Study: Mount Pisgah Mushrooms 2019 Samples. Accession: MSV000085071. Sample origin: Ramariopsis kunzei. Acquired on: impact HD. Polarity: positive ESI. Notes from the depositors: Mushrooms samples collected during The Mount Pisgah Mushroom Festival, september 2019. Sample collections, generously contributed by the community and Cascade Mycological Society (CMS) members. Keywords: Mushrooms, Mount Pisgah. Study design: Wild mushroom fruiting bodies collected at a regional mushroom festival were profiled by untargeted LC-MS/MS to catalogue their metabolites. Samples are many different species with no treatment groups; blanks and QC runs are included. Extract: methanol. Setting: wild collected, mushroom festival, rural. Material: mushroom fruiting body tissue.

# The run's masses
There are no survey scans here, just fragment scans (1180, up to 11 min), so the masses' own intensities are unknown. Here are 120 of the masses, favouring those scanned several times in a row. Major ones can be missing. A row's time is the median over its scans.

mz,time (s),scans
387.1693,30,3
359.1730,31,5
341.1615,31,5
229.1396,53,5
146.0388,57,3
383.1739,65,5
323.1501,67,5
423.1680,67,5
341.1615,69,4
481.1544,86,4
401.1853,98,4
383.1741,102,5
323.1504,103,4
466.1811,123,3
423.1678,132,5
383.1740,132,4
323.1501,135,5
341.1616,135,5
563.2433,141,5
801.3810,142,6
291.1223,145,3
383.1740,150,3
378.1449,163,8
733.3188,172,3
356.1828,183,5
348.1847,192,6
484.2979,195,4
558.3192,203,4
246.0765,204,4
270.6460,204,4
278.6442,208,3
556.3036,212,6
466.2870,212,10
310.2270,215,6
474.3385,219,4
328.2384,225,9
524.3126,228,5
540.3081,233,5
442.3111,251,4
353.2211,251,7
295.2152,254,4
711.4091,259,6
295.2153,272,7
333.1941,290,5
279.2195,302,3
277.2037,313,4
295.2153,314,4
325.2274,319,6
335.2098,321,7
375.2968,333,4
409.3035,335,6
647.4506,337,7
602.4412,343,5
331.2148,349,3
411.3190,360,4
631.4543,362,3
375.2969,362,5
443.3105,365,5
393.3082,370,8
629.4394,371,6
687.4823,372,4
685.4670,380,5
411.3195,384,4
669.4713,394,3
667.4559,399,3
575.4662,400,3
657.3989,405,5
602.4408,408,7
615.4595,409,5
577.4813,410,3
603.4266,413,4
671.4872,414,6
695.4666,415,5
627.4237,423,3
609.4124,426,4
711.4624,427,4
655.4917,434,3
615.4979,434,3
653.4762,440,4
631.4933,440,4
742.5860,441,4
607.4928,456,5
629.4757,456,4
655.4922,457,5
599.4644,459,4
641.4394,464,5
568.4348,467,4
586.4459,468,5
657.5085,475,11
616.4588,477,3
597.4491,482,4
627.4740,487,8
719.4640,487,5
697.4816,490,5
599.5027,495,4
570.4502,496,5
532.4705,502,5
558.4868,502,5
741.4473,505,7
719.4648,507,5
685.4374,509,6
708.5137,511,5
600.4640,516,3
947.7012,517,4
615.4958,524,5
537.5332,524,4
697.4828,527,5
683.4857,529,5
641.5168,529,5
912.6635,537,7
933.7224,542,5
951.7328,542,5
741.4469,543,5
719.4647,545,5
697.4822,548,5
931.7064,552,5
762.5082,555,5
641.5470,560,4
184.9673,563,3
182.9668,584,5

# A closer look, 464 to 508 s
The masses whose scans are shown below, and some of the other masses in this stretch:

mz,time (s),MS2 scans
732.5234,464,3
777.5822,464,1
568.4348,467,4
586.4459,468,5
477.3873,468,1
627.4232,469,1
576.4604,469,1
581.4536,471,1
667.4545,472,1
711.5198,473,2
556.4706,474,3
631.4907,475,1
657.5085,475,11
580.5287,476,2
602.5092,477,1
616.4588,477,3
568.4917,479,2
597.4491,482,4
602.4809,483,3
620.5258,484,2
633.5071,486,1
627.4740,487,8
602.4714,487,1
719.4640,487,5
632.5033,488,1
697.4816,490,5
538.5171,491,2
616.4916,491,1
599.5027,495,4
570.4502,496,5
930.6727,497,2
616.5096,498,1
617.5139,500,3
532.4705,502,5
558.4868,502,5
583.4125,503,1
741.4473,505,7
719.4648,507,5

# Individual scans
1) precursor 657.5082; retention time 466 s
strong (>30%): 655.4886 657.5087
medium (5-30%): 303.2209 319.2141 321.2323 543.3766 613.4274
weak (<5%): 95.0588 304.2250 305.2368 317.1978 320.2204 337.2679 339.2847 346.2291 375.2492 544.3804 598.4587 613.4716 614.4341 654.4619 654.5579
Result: Best ion formula, uncertain: C39H70NaO6+. The call may need more than this one scan.

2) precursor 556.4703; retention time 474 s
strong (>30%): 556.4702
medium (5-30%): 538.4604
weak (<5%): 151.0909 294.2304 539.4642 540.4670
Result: Ion formula C36H62NO3+; adduct and structure open.
Assigned peaks: 556.4702 = C36H62NO3+ precursor; 538.4604 = C36H60NO2+ (H2O lost)

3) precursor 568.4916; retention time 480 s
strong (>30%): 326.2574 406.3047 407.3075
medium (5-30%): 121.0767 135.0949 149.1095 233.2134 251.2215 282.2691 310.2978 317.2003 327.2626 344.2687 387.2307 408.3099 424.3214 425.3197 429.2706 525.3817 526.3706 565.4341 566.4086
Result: Best ion formula, uncertain: C34H66NO5+. This ion alone may not settle the call. Much of the strong signal is not assigned to this ion.

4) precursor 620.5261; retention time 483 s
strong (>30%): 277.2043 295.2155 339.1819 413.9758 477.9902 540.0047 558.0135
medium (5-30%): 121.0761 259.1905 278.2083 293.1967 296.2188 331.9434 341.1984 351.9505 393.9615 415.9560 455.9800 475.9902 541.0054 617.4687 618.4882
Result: Likely inorganic or metal-containing ion. This scan alone may not settle the call.

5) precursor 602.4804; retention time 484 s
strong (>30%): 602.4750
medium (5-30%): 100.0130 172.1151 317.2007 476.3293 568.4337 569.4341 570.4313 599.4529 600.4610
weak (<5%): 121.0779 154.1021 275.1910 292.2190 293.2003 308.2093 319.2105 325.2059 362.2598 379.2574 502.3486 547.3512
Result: Formula: undetermined. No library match.

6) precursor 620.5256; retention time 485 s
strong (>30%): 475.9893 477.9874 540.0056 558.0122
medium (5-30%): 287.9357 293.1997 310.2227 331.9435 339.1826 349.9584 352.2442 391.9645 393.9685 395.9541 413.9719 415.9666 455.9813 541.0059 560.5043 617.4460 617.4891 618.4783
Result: Likely inorganic or metal-containing ion.

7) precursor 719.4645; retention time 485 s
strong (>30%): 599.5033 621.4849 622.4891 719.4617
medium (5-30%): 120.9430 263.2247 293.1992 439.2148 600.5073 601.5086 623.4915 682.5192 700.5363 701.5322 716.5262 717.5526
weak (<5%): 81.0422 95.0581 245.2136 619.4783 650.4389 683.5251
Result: Best ion formula, uncertain: C39H69NaO8P+.
Assigned peaks: 719.4617 = C39H69NaO8P+ precursor; 621.4849 = C39H66NaO4+ (H3PO4 lost); 599.5033 = C37H68NaO4+ (C2HO4P lost)

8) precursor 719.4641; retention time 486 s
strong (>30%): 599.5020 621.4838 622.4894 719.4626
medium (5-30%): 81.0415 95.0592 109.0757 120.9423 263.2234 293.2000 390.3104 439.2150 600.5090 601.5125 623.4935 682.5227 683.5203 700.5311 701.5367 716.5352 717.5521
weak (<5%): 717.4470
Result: Best ion formula, uncertain: C39H69NaO8P+.
Assigned peaks: 719.4626 = C39H69NaO8P+ precursor; 621.4838 = C39H66NaO4+ (H3PO4 lost); 599.5020 = C37H68NaO4+ (C2HO4P lost)

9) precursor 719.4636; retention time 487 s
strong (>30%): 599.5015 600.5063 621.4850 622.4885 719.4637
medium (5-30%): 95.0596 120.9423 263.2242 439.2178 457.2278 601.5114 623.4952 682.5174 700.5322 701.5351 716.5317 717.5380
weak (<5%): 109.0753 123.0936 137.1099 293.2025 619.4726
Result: Best ion formula, uncertain: C39H69NaO8P+.
Assigned peaks: 719.4637 = C39H69NaO8P+ precursor; 621.4850 = C39H66NaO4+ (H3PO4 lost); 599.5015 = C37H68NaO4+ (C2HO4P lost)

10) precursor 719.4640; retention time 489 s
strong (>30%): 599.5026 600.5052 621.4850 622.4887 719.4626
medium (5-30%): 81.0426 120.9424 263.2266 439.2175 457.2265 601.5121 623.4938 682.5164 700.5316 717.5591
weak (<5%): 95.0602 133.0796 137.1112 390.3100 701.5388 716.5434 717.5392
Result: Best ion formula, uncertain: C39H69NaO8P+.
Assigned peaks: 719.4626 = C39H69NaO8P+ precursor; 621.4850 = C39H66NaO4+ (H3PO4 lost); 599.5026 = C37H68NaO4+ (C2HO4P lost)

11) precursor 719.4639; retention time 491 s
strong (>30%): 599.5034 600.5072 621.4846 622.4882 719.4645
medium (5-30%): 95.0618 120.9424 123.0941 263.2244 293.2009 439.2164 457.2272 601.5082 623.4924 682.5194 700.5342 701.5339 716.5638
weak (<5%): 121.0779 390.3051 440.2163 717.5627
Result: Best ion formula, uncertain: C39H69NaO8P+.
Assigned peaks: 719.4645 = C39H69NaO8P+ precursor; 621.4846 = C39H66NaO4+ (H3PO4 lost); 599.5034 = C37H68NaO4+ (C2HO4P lost)

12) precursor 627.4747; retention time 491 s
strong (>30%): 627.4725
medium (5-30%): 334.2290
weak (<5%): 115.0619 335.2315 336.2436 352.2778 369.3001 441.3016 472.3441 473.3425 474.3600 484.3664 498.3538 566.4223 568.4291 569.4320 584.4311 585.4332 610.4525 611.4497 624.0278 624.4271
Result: Candidate ion formulas, none certain: C38H63N2O5+ 0.22. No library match.

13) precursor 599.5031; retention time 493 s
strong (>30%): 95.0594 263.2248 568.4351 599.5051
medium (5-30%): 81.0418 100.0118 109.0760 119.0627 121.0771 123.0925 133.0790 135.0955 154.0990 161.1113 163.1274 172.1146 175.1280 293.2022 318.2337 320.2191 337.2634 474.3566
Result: By mass alone: 123.0925 C7H11N2+, 109.0760 C6H9N2+. Formula: undetermined. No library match.

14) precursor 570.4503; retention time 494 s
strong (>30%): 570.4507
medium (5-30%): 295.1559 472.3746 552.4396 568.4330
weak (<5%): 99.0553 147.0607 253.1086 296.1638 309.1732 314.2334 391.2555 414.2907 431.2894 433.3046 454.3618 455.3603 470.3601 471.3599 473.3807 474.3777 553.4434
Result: Mass differences fit H2O to 552.4396. By mass alone: 99.0553 C4H7N2O+. Candidate ion formulas, none certain: C31H60N3O6+ 0.32. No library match.

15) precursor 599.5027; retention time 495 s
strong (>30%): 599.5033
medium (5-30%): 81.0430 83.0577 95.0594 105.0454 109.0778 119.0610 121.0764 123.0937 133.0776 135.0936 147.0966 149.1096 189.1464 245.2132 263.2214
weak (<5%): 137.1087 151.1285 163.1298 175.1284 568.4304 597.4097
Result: By mass alone: 121.0764 C7H9N2+. Formula: undetermined. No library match.

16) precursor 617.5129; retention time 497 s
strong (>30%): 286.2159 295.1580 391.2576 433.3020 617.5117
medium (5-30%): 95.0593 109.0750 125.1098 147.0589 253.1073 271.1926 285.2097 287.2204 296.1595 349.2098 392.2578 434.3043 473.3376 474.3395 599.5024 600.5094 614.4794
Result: Mass differences fit H2O to 599.5024. Candidate ion formulas, none certain: C34H69N2O7+ 0.49. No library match.

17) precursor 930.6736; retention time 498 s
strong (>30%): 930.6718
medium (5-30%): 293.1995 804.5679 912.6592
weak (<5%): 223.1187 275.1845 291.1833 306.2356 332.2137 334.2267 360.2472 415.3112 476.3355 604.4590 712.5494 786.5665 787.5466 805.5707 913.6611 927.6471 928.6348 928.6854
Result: Mass differences fit H2O to 912.6592. Formula: undetermined. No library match.

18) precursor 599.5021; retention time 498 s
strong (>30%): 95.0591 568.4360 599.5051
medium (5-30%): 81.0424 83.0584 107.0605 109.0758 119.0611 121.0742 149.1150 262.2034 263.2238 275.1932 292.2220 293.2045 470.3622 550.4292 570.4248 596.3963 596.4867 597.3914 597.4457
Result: By mass alone: 109.0758 C6H9N2+, 107.0605 C6H7N2+. Formula: undetermined. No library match.

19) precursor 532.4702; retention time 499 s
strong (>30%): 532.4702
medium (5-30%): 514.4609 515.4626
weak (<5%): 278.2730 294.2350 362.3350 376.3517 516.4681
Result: Ion C32H63NNaO3+, likely [M+Na]+ of C32H63NO3; structure open. Likely class: Sphingolipids.
Assigned peaks: 532.4702 = C32H63NNaO3+ precursor; 514.4609 = C32H61NNaO2+ (H2O lost)

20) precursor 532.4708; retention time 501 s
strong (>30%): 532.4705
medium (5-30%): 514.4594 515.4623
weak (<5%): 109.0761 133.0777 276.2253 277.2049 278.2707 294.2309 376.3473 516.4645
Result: Ion C32H63NNaO3+, likely [M+Na]+ of C32H63NO3; structure open.
Assigned peaks: 532.4705 = C32H63NNaO3+ precursor; 514.4594 = C32H61NNaO2+ (H2O lost)

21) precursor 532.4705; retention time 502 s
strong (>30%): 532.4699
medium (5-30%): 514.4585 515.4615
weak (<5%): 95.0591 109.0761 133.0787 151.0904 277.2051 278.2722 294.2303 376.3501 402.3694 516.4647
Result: Ion C32H63NNaO3+, likely [M+Na]+ of C32H63NO3; structure open. Likely class: Sphingolipids.
Assigned peaks: 532.4699 = C32H63NNaO3+ precursor; 514.4585 = C32H61NNaO2+ (H2O lost); 402.3694 = C25H49NNaO+ (C7H14O2 lost)

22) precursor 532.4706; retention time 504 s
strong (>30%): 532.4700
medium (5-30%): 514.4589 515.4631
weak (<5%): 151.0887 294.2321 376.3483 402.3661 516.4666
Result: Ion C32H63NNaO3+, likely [M+Na]+ of C32H63NO3; structure open. Likely class: Sphingolipids.
Assigned peaks: 532.4700 = C32H63NNaO3+ precursor; 514.4589 = C32H61NNaO2+ (H2O lost)

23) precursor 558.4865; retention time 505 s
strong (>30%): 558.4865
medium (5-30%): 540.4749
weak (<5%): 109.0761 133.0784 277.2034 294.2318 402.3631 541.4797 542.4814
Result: Ion formula C36H64NO3+; adduct and structure open.
Assigned peaks: 558.4865 = C36H64NO3+ precursor; 540.4749 = C36H62NO2+ (H2O lost)

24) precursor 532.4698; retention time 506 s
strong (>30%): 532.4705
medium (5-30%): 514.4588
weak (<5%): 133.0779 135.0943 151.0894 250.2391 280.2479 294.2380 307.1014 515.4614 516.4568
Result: Ion C32H63NNaO3+, likely [M+Na]+ of C32H63NO3; structure open. Likely class: Sphingolipids.
Assigned peaks: 532.4705 = C32H63NNaO3+ precursor; 514.4588 = C32H61NNaO2+ (H2O lost)

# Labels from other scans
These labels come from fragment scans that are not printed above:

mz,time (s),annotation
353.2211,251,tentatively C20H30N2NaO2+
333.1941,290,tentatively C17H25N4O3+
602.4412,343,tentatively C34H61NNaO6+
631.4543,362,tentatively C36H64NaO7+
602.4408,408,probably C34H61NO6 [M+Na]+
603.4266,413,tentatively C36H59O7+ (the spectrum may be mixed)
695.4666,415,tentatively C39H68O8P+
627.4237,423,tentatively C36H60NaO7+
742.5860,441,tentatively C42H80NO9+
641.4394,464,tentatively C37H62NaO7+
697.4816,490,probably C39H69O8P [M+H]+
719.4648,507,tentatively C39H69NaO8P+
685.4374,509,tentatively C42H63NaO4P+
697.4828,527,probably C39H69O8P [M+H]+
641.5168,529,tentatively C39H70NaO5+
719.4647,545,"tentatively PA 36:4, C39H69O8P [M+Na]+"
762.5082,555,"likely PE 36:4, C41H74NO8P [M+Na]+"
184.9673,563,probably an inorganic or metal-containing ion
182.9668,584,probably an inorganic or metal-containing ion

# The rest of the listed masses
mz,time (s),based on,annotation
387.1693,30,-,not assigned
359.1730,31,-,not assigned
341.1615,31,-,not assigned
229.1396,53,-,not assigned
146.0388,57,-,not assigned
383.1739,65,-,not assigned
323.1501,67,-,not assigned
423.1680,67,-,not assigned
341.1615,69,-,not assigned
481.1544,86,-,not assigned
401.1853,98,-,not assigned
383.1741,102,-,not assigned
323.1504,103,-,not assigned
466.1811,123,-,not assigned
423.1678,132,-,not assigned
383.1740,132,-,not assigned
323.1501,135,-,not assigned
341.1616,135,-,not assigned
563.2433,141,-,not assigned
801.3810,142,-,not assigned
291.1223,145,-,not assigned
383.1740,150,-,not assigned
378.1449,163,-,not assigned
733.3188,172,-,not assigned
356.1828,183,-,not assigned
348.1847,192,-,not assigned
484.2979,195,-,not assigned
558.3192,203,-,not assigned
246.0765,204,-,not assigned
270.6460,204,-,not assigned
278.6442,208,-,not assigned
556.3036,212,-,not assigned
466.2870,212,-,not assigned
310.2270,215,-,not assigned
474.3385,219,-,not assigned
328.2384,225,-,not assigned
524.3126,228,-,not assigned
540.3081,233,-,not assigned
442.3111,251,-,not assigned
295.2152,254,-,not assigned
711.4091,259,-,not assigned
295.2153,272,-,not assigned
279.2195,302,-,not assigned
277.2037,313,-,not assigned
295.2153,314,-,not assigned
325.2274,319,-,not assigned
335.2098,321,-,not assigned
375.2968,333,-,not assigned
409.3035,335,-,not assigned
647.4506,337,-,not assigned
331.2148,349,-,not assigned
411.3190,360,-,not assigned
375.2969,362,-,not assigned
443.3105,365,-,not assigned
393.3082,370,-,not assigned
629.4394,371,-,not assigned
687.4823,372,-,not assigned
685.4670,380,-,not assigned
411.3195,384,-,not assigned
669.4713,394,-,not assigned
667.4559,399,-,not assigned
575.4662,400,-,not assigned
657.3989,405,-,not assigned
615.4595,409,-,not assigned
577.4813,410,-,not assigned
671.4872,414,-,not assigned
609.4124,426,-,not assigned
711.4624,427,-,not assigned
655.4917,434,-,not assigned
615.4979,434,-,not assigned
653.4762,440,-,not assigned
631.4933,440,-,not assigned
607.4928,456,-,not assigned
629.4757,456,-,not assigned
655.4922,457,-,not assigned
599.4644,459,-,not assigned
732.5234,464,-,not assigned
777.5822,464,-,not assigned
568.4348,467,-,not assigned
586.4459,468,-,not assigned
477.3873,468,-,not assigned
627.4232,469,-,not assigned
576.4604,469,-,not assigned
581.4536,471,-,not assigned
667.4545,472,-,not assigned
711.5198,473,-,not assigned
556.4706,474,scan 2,C36H62NO3+
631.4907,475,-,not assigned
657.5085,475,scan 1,tentatively C39H70NaO6+
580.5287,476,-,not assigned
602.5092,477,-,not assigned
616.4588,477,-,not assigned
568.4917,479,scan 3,tentatively C34H66NO5+ (the spectrum may be mixed)
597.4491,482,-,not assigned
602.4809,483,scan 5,not assigned
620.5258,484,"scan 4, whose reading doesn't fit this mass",not assigned
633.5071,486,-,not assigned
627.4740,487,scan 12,not assigned
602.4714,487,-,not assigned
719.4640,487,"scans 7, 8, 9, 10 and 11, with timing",probably [M+Na]+ of the molecule that gives 697.4816 (C39H69O8P)
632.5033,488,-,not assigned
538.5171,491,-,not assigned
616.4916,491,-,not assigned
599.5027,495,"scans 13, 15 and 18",not assigned
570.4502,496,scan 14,not assigned
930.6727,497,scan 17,not assigned
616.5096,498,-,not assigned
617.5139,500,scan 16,not assigned
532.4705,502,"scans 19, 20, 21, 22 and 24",probably C32H63NO3 [M+Na]+
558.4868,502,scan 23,C36H64NO3+
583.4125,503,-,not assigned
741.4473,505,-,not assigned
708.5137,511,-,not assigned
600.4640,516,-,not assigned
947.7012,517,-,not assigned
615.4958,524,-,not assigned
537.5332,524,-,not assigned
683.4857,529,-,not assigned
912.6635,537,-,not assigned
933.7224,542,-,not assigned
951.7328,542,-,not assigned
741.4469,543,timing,probably [M+2Na-H]+ of the molecule that gives 719.4647 (tentatively PA 36:4)
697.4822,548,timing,probably [M+H]+ of the molecule that gives 719.4647 (tentatively PA 36:4)
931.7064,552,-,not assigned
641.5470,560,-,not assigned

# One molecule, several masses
- At 490 s, 2 masses probably come from one molecule, C39H69O8P: 697.4816 [M+H]+ and 719.4640 [M+Na]+.
- At 545 s, 3 masses probably come from one molecule, tentatively PA 36:4 (C39H69O8P): 719.4647 [M+Na]+, 697.4822 [M+H]+ and 741.4469 [M+2Na-H]+.